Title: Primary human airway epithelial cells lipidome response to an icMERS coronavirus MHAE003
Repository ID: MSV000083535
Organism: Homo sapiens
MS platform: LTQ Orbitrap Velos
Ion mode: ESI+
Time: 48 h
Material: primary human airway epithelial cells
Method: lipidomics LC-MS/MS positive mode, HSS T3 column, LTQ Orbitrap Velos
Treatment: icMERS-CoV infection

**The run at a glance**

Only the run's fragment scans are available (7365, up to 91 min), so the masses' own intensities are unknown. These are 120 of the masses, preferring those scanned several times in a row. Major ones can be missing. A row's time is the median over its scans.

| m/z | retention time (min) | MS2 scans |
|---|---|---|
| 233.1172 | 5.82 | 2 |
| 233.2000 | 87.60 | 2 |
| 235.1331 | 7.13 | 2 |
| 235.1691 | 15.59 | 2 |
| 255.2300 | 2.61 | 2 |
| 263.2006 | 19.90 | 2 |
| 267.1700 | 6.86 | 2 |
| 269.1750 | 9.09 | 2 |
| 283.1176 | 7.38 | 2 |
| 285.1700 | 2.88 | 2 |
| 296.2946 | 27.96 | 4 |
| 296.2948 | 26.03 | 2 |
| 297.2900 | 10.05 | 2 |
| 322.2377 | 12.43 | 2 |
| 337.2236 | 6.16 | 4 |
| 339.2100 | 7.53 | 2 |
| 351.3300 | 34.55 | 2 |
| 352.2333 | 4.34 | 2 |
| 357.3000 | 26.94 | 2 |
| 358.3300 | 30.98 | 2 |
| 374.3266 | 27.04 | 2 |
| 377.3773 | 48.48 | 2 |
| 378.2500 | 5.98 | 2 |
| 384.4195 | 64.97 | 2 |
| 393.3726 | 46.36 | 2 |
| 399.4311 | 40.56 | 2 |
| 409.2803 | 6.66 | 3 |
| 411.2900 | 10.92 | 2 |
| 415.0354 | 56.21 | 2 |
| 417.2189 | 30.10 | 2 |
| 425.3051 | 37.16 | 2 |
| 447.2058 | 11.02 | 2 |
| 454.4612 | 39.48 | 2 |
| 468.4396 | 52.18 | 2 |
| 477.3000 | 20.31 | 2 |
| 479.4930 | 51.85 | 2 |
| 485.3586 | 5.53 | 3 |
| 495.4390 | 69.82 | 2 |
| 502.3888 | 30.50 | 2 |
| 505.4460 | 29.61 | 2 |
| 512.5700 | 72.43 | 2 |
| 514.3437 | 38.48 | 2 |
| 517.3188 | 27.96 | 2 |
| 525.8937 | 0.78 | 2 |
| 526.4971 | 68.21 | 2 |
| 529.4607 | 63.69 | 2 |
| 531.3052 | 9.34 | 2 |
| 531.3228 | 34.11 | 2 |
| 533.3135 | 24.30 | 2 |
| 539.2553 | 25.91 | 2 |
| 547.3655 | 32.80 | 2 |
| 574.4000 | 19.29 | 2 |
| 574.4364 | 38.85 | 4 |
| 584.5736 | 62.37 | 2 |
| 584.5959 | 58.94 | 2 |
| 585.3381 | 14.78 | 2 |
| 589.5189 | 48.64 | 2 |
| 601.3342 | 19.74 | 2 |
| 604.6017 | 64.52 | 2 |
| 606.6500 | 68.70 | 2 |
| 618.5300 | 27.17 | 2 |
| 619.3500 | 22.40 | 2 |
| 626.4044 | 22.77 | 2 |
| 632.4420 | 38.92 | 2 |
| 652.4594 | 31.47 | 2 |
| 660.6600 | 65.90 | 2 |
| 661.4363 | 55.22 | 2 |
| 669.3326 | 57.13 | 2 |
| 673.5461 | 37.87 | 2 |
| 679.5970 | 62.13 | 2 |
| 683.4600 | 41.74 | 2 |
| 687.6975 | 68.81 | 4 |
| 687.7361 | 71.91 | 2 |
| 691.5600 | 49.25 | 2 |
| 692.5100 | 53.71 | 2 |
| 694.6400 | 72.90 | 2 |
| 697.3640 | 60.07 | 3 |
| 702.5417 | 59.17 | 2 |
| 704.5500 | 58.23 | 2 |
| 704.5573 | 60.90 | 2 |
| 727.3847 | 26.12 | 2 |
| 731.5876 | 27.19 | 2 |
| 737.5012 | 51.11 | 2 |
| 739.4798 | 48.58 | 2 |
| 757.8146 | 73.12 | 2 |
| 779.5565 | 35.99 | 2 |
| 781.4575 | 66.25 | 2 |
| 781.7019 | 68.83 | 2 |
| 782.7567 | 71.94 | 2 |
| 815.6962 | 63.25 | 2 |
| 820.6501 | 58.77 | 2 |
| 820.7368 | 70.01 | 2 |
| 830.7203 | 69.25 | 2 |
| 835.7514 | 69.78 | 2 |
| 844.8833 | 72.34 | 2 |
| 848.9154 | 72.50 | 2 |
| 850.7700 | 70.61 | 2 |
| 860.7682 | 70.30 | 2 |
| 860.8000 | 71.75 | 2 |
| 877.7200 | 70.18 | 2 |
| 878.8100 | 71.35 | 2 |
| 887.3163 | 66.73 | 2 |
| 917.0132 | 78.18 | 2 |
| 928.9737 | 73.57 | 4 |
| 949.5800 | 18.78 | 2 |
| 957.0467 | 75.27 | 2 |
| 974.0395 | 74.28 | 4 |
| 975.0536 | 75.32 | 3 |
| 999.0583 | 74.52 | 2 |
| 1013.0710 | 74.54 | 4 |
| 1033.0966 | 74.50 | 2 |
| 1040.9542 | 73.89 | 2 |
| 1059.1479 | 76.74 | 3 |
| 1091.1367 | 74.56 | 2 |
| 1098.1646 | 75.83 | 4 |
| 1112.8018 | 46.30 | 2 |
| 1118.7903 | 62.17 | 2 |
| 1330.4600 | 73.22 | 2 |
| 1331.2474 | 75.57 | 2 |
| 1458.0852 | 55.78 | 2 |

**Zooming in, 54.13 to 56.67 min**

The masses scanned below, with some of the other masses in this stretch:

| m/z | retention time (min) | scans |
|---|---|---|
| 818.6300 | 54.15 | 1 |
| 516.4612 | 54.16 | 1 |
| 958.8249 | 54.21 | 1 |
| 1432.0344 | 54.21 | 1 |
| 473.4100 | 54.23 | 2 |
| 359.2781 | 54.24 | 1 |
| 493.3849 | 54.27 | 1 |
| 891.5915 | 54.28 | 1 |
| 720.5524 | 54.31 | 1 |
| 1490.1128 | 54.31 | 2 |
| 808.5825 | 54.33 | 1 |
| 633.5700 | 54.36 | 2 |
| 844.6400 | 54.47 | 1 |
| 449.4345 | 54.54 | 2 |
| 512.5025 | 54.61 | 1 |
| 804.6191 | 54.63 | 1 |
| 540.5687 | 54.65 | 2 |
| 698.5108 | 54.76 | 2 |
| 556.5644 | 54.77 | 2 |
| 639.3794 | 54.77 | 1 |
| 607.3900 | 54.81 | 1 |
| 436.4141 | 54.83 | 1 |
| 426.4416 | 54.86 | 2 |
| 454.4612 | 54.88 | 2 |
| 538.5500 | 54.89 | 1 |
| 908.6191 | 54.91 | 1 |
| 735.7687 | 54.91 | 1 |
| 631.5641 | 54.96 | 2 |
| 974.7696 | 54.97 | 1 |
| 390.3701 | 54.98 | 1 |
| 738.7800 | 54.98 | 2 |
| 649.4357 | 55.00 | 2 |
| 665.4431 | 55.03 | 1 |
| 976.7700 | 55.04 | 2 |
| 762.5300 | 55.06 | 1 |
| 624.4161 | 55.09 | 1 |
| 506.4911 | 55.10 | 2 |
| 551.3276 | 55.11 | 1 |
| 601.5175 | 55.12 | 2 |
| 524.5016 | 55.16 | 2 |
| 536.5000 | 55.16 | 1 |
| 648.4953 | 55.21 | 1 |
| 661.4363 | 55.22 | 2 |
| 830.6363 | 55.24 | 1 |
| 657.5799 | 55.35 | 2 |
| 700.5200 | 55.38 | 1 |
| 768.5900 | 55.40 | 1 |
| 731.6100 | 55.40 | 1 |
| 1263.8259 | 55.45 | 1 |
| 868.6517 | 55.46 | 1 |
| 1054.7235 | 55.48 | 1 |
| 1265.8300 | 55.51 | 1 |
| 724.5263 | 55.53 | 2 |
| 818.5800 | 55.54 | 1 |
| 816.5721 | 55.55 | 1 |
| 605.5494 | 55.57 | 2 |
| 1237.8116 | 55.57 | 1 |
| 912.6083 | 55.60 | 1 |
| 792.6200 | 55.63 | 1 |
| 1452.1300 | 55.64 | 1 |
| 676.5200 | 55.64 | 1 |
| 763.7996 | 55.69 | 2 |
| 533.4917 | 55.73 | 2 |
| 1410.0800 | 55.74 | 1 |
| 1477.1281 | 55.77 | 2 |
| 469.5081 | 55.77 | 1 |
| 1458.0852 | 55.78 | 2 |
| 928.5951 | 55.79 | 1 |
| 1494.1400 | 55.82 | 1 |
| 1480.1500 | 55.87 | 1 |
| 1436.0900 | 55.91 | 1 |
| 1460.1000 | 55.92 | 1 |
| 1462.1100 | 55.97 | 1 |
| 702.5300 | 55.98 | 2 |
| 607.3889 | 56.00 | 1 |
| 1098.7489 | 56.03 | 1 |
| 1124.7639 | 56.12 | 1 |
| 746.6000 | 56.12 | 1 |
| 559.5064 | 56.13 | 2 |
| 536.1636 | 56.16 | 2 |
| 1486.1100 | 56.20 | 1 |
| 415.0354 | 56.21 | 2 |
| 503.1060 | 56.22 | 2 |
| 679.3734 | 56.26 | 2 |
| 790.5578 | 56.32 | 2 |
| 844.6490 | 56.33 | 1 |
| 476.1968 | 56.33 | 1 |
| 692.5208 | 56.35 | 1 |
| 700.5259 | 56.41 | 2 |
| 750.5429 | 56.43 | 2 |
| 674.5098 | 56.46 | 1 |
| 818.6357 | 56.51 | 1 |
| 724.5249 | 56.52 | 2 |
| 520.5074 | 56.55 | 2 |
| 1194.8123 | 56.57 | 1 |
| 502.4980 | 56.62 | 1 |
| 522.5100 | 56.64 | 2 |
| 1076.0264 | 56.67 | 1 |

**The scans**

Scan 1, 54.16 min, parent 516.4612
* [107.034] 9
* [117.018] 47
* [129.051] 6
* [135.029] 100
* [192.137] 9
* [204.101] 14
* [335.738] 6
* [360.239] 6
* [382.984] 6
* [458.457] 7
Ion formula probably C30H62NO5+.
Annotated peaks: 107.034: C3H7O4+ | 117.018: C4H5O4+ | 135.029: C4H7O5+ | 192.137: C12H18NO+ | 458.457: C28H60NO3+ (loss of C2H2O2)

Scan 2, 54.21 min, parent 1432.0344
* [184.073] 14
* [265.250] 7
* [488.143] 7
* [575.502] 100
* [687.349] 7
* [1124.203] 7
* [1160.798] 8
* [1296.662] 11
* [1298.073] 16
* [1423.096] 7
Ion formula probably C78H149N2O16P2+. This ion alone may not settle the call. Much of the strong signal is not assigned to this ion.

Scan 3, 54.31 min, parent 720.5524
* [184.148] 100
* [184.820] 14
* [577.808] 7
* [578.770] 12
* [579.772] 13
Ion formula probably C39H79NO8P+. A better scan would help confirm this. Much of the strong signal is not assigned to this ion.

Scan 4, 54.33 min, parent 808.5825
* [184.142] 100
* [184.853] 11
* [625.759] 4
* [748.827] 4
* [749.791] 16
Ion formula probably C46H83NO8P+. A better scan would help confirm this. Much of the strong signal is not assigned to this ion.

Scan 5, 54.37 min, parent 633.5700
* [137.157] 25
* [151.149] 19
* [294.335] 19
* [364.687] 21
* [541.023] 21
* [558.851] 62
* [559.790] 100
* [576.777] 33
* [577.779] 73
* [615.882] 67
Fragments with one fitting formula: 151.149 C11H19+.

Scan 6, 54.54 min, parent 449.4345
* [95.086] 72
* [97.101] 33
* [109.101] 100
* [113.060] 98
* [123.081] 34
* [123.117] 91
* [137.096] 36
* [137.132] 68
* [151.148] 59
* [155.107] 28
Ranked ion formulas (unconfirmed): C30H57O2+, score 0.76. If C30H57O2+: assigned product ions: 155.107 C9H15O2+, 151.148 C11H19+, 137.132 C10H17+, 137.096 C9H13O+, 123.117 C9H15+, 123.081 C8H11O+, 113.060 C6H9O2+, 109.101 C8H13+, 97.101 C7H13+, 95.086 C7H11+.

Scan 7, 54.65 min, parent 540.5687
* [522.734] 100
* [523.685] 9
Ion formula C35H74NO2+; adduct and structure open. A better scan would help confirm this.

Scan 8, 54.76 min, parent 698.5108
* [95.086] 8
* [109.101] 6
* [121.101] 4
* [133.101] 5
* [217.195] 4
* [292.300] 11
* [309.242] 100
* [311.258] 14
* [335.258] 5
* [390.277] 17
Ion formula C39H73NO7P+; adduct and structure open.
Annotated peaks: 95.086: C7H11+ | 109.101: C8H13+ | 121.101: C9H13+ | 133.101: C10H13+ | 217.195: C16H25+ | 292.300: C20H38N+ | 309.242: C19H33O3+ | 311.258: C19H35O3+ | 335.258: C21H35O3+ | 390.277: C20H41NO4P+

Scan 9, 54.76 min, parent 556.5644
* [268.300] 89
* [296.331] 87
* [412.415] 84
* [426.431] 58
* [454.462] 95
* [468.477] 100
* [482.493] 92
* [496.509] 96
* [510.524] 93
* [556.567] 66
Likely formula C35H73NO3 ([M+H]+, ion C35H74NO3+).
Annotated peaks: 268.300: C18H38N+ | 296.331: C20H42N+ | 412.415: C26H54NO2+ | 426.431: C27H56NO2+ | 454.462: C29H60NO2+ | 468.477: C30H62NO2+ (loss of C5H12O) | 482.493: C31H64NO2+ (loss of C4H10O) | 496.509: C32H66NO2+ (loss of C3H8O) | 510.524: C33H68NO2+ (loss of C2H6O) | 556.567: C35H74NO3+ (precursor)

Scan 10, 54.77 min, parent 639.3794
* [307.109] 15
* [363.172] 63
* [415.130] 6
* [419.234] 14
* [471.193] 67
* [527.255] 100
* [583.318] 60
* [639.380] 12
Ranked ion formulas (unconfirmed): C38H56O6P+, score 0.22. Neutral losses: C4H8 to 583.318.

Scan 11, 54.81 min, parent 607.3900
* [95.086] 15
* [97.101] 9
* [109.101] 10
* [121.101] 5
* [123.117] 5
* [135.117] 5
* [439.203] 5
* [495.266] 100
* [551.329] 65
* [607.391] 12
Likely formula C38H55O4P ([M+H]+, ion C38H56O4P+).
Annotated peaks: 95.086: C7H11+ | 97.101: C7H13+ | 109.101: C8H13+ | 121.101: C9H13+ | 123.117: C9H15+ | 135.117: C10H15+ | 439.203: C26H32O4P+ | 495.266: C30H40O4P+ | 551.329: C34H48O4P+ (loss of C4H8) | 607.391: C38H56O4P+ (precursor)
Ranked candidates for C38H55O4P [M+H]+: CC(C)(C)c1ccc(OP(=O)(Oc2ccc(C(C)(C)C)cc2C(C)(C)C)Oc2ccc(C(C)(C)C)cc2C(C)(C)C)cc1 (in silico) 0.15 | (2-tert-butylphenyl) bis(2,4-ditert-butylphenyl) phosphate, CC(C)(C)c1ccc(OP(=O)(Oc2ccccc2C(C)(C)C)Oc2ccc(C(C)(C)C)cc2C(C)(C)C)c(C(C)(C)C)c1 0.06 | not listed 0.79

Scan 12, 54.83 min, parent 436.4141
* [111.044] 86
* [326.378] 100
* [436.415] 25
Likely formula C28H53NO2 ([M+H]+, ion C28H54NO2+).
Annotated peaks: 111.044: C6H7O2+ | 326.378: C22H48N+ | 436.415: C28H54NO2+ (precursor)
Ranked candidates for C28H53NO2 [M+H]+: CCCCCCCCCCCCCCCCCCCCCCNCc1ccc(CO)o1 (in silico) 0.23 | not listed 0.77

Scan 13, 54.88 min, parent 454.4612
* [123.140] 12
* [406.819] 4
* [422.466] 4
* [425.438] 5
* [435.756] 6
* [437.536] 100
Ion formula probably C29H60NO2+. Much of the strong signal is not assigned to this ion.

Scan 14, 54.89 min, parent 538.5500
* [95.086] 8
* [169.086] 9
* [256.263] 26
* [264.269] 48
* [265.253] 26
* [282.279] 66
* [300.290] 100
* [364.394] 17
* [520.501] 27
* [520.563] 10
Fragments with one fitting formula: 95.086 C7H11+.

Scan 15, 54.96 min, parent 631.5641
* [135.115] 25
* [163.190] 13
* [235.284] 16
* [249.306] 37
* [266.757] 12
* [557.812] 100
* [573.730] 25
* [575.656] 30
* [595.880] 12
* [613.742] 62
Ion formula probably C41H75O4+.

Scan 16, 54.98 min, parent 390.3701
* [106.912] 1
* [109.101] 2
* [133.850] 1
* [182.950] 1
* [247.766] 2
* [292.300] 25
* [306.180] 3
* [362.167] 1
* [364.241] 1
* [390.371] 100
Ranked ion formulas (unconfirmed): C26H48NO+, score 0.09. Fragments with one fitting formula: 109.101 C8H13+.

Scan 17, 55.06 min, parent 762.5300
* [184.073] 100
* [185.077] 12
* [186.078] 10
Likely formula C40H76NO10P ([M+H]+, ion C40H77NO10P+). Likely class: Glycerophospholipids.
Annotated peaks: 184.073: C5H15NO4P+

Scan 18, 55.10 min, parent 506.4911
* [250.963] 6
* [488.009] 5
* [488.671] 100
Ion formula C33H64NO2+; adduct and structure open. A better scan would help confirm this. Much of the strong signal is not assigned to this ion.

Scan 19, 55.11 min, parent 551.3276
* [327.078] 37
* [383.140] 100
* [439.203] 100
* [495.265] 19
[M+H]+ of C34H47O4P; a weak lead is bis(2,4-ditert-butylphenyl) phenyl phosphate, CC(C)(C)c1ccc(OP(=O)(Oc2ccccc2)Oc2ccc(C(C)(C)C)cc2C(C)(C)C)c(C(C)(C)C)c1 or something close to it. Likely class: Organic phosphoric acids and derivatives.
Annotated peaks: 327.078: C18H16O4P+ | 383.140: C22H24O4P+ | 439.203: C26H32O4P+ | 495.265: C30H40O4P+ (loss of C4H8)
Ranked candidates for C34H47O4P [M+H]+: bis(2,4-ditert-butylphenyl) phenyl phosphate, CC(C)(C)c1ccc(OP(=O)(Oc2ccccc2)Oc2ccc(C(C)(C)C)cc2C(C)(C)C)c(C(C)(C)C)c1 0.33 | not listed 0.67

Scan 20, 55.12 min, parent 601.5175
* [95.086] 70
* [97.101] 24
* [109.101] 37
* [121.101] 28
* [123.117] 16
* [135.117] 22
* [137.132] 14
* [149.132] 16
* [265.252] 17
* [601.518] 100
Likely formula C39H70O5 ([M+H-H2O]+, ion C39H69O4+).
Annotated peaks: 95.086: C7H11+ | 97.101: C7H13+ | 109.101: C8H13+ | 121.101: C9H13+ | 123.117: C9H15+ | 135.117: C10H15+ | 137.132: C10H17+ | 149.132: C11H17+ | 265.252: C18H33O+ | 601.518: C39H69O4+ (precursor)

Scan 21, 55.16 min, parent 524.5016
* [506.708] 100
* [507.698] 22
Ion formula probably C33H66NO3+. A better scan would help confirm this.

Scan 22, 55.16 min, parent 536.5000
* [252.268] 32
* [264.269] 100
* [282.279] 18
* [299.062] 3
ceramide; Cer 18:1;O2/16:1; C34H65NO3; [M+H]+.
Annotated peaks: 252.268: C17H34N+ | 264.269: C18H34N+ | 282.279: C18H36NO+

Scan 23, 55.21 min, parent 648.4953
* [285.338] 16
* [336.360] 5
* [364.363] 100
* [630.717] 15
Ion formula C35H71NO7P+; adduct and structure open. A better scan would help confirm this.

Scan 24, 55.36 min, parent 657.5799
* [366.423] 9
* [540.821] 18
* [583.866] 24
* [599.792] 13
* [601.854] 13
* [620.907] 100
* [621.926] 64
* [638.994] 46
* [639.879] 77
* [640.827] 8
Ion formula C43H77O4+; adduct and structure open. A better scan would help confirm this.

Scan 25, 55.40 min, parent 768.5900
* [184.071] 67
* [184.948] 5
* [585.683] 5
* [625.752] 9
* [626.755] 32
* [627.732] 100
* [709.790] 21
Ion formula probably C44H83NO7P+. Much of the strong signal is not assigned to this ion.

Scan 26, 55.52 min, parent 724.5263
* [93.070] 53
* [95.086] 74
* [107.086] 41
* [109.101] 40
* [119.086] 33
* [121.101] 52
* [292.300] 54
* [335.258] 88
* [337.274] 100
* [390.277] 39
Ion formula C41H75NO7P+; adduct and structure open. Likely class: Glycerophospholipids.
Annotated peaks: 93.070: C7H9+ | 95.086: C7H11+ | 107.086: C8H11+ | 109.101: C8H13+ | 119.086: C9H11+ | 121.101: C9H13+ | 292.300: C20H38N+ | 335.258: C21H35O3+ | 337.274: C21H37O3+

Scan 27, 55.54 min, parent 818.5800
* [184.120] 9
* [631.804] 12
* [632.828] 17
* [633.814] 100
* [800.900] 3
Ion formula probably C44H83NO10P+. The selected precursor is its M+2 isotope peak.

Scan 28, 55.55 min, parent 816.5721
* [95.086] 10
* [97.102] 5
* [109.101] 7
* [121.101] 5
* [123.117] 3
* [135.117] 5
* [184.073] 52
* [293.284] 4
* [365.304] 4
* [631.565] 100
PS 38:2, C44H82NO10P, [M+H]+; phosphatidylserine by its class-specific fragments.
Annotated peaks: 95.086: C7H11+ | 97.102: C7H13+ | 109.101: C8H13+ | 121.101: C9H13+ | 135.117: C10H15+ | 293.284: C20H37O+ | 631.565: C41H75O4+

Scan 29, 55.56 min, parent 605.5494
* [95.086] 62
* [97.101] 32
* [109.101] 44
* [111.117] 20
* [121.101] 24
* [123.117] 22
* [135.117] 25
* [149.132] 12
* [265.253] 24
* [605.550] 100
Likely formula C39H74O5 ([M+H-H2O]+, ion C39H73O4+). Likely class: Glycerolipids.
Annotated peaks: 95.086: C7H11+ | 97.101: C7H13+ | 109.101: C8H13+ | 111.117: C8H15+ | 121.101: C9H13+ | 123.117: C9H15+ | 135.117: C10H15+ | 149.132: C11H17+ | 265.253: C18H33O+ | 605.550: C39H73O4+ (precursor)

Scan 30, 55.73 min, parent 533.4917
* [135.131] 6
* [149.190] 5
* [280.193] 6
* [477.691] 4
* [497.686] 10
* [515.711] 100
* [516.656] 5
Ion formula C35H65O3+; adduct and structure open. A better scan would help confirm this. Much of the strong signal is not assigned to this ion.

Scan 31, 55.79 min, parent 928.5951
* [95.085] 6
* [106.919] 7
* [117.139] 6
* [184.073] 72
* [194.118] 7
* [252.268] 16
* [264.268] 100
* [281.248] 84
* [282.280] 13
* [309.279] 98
Fragments with one fitting formula: 117.139 C6H17N2+, 95.085 C7H11+.

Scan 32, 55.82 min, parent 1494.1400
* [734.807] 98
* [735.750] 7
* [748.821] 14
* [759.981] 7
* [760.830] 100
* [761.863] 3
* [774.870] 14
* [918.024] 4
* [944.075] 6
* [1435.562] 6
Ion formula probably C80H164N2NaO16P2+. This ion alone may not settle the call. Much of the strong signal is not assigned to this ion.

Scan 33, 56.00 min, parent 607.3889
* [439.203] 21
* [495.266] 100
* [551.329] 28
Likely formula C38H55O4P ([M+H]+, ion C38H56O4P+). Likely class: Organic phosphoric acids and derivatives.
Annotated peaks: 439.203: C26H32O4P+ | 495.266: C30H40O4P+ | 551.329: C34H48O4P+ (loss of C4H8)
Ranked candidates for C38H55O4P [M+H]+: CC(C)(C)c1ccc(OP(=O)(Oc2ccc(C(C)(C)C)cc2C(C)(C)C)Oc2ccc(C(C)(C)C)cc2C(C)(C)C)cc1 (in silico) 0.16 | (2-tert-butylphenyl) bis(2,4-ditert-butylphenyl) phosphate, CC(C)(C)c1ccc(OP(=O)(Oc2ccccc2C(C)(C)C)Oc2ccc(C(C)(C)C)cc2C(C)(C)C)c(C(C)(C)C)c1 0.04 | not listed 0.80

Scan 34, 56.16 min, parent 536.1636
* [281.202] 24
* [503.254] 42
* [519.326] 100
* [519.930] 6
Likely siloxane background ion. A better scan would help confirm this.

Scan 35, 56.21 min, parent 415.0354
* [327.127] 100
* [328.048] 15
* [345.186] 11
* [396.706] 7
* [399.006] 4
Likely inorganic or metal-containing ion. A better scan would help confirm this.

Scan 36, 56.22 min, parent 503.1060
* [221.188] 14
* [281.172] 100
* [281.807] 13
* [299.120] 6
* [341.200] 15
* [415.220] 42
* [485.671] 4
Likely siloxane background ion. A better scan would help confirm this.

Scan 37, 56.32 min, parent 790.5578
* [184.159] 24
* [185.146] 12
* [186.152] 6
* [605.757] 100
Ion formula C42H81NO10P+; adduct and structure open. A better scan would help confirm this. Much of the strong signal is not assigned to this ion.

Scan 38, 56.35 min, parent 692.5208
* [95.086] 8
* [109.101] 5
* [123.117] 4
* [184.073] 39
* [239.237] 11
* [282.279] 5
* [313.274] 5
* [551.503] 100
Ion formula C37H75NO8P+; adduct and structure open.
Annotated peaks: 95.086: C7H11+ | 109.101: C8H13+ | 184.073: C5H15NO4P+ | 239.237: C16H31O+ | 282.279: C18H36NO+ | 313.274: C19H37O3+ | 551.503: C35H67O4+

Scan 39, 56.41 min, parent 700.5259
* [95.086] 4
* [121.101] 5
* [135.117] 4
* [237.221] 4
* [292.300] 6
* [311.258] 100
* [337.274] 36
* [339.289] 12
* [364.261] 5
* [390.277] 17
Likely formula C39H74NO7P ([M+H]+, ion C39H75NO7P+).
Annotated peaks: 95.086: C7H11+ | 121.101: C9H13+ | 135.117: C10H15+ | 237.221: C16H29O+ | 292.300: C20H38N+ | 311.258: C19H35O3+ | 337.274: C21H37O3+ | 339.289: C21H39O3+ | 390.277: C20H41NO4P+

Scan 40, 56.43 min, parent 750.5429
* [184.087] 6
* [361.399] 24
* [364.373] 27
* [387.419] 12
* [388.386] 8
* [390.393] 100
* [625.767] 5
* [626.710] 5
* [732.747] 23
Ion formula C43H77NO7P+; adduct and structure open. A better scan would help confirm this. Much of the strong signal is not assigned to this ion.

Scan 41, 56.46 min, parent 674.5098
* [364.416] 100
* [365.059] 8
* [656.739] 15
Ion formula probably C37H73NO7P+. Much of the strong signal is not assigned to this ion.

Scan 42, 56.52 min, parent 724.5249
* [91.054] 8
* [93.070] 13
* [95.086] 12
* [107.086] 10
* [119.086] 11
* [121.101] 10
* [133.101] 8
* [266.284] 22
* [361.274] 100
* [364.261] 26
Ion formula C41H75NO7P+; adduct and structure open. Likely class: Glycerophospholipids.
Annotated peaks: 91.054: C7H7+ | 93.070: C7H9+ | 95.086: C7H11+ | 107.086: C8H11+ | 119.086: C9H11+ | 121.101: C9H13+ | 133.101: C10H13+ | 266.284: C18H36N+ | 361.274: C23H37O3+

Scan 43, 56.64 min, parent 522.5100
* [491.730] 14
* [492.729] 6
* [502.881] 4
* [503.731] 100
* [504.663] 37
Likely inorganic or metal-containing ion. A better scan would help confirm this.

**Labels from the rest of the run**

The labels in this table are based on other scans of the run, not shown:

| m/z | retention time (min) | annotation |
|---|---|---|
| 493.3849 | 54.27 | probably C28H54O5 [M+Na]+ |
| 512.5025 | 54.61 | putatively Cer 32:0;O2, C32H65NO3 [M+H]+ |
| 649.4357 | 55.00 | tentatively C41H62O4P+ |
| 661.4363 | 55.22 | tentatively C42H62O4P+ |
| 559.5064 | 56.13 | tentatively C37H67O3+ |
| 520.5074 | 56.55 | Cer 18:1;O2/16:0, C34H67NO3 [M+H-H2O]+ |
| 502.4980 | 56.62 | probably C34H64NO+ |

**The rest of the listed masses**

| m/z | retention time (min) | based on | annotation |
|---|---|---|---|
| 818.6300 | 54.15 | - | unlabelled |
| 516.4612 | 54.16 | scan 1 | tentatively C30H62NO5+ |
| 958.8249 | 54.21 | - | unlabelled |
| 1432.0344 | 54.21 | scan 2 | tentatively C78H149N2O16P2+ (the spectrum may be mixed) |
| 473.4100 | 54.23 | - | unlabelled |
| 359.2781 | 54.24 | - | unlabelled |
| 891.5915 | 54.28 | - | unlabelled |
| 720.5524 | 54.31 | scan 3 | tentatively C39H79NO8P+ (the spectrum may be mixed) |
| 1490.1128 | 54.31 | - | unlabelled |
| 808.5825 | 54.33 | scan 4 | tentatively C46H83NO8P+ (the spectrum may be mixed) |
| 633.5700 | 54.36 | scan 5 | unlabelled |
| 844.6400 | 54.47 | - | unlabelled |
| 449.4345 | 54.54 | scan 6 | unlabelled |
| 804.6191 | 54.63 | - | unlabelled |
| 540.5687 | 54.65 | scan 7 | probably C35H74NO2+ |
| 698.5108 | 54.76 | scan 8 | C39H73NO7P+ |
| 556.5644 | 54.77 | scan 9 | probably C35H73NO3 [M+H]+ |
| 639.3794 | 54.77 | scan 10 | unlabelled |
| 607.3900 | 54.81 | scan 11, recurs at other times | probably C38H55O4P [M+H]+ (perhaps background, or a peak's tail) |
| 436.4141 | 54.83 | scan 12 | probably C28H53NO2 [M+H]+ |
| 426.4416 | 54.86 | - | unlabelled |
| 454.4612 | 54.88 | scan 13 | tentatively C29H60NO2+ (the spectrum may be mixed) |
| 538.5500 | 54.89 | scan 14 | unlabelled |
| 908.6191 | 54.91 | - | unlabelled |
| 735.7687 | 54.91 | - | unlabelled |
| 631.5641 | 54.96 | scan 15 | tentatively C41H75O4+ |
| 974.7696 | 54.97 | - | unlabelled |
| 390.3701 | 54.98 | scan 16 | unlabelled |
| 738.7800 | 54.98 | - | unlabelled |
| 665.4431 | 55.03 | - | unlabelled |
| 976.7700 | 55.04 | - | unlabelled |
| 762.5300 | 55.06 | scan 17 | probably C40H76NO10P [M+H]+ |
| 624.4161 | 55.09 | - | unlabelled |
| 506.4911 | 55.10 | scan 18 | probably C33H64NO2+ (the spectrum may be mixed) |
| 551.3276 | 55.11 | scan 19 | tentatively bis(2,4-ditert-butylphenyl) phenyl phosphate or an isomer, C34H47O4P [M+H]+, usually a lab contaminant |
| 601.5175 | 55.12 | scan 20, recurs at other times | probably C39H70O5 [M+H-H2O]+ (perhaps background, or a peak's tail) |
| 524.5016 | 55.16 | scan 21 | tentatively C33H66NO3+ |
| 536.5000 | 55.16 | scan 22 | Cer 18:1;O2/16:1, C34H65NO3 [M+H]+ |
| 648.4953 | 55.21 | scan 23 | probably C35H71NO7P+ |
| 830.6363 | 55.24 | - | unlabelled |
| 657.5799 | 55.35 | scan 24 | probably C43H77O4+ |
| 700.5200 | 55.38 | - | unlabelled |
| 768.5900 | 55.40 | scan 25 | tentatively C44H83NO7P+ (the spectrum may be mixed) |
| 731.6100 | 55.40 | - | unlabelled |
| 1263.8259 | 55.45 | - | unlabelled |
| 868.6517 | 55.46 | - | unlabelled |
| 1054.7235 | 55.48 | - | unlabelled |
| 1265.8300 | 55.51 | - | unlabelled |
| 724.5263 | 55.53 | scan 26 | C41H75NO7P+ |
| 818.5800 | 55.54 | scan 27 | perhaps an isotope peak of C44H83NO10P+ |
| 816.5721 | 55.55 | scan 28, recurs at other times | PS 38:2, C44H82NO10P [M+H]+ (perhaps background, or a peak's tail) |
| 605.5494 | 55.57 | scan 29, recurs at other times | probably C39H74O5 [M+H-H2O]+ (perhaps background, or a peak's tail) |
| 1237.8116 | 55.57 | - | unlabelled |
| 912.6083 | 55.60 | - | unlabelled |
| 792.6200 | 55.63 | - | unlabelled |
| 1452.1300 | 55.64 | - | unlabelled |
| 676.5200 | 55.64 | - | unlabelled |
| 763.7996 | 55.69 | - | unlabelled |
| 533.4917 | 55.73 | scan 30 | probably C35H65O3+ (the spectrum may be mixed) |
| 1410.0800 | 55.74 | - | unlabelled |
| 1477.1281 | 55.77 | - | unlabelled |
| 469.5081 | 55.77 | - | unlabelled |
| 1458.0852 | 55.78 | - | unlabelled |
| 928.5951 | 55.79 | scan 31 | unlabelled |
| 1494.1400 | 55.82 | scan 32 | tentatively C80H164N2NaO16P2+ (the spectrum may be mixed) |
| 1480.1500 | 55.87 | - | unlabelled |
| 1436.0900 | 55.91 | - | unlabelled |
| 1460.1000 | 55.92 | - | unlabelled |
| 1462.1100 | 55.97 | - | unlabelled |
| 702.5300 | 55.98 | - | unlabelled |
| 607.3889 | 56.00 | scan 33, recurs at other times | probably C38H55O4P [M+H]+ (perhaps background, or a peak's tail) |
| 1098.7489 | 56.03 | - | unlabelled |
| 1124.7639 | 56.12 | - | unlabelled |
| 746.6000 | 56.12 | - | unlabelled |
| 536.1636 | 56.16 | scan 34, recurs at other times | probably a siloxane background ion (perhaps background, or a peak's tail) |
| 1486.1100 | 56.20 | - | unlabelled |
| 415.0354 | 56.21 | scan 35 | probably an inorganic or metal-containing ion |
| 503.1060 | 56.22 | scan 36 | probably a siloxane background ion |
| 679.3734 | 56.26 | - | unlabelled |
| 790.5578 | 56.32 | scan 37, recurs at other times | probably C42H81NO10P+ (the spectrum may be mixed) (perhaps background, or a peak's tail) |
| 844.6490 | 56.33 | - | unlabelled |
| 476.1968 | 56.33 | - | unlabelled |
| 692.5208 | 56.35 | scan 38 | C37H75NO8P+ |
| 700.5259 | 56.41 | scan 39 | probably C39H74NO7P [M+H]+ |
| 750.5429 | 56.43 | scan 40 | probably C43H77NO7P+ (the spectrum may be mixed) |
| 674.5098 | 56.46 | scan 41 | tentatively C37H73NO7P+ (the spectrum may be mixed) |
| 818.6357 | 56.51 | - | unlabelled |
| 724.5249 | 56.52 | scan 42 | C41H75NO7P+ |
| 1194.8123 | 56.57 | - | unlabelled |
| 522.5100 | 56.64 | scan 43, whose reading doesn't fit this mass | unlabelled |
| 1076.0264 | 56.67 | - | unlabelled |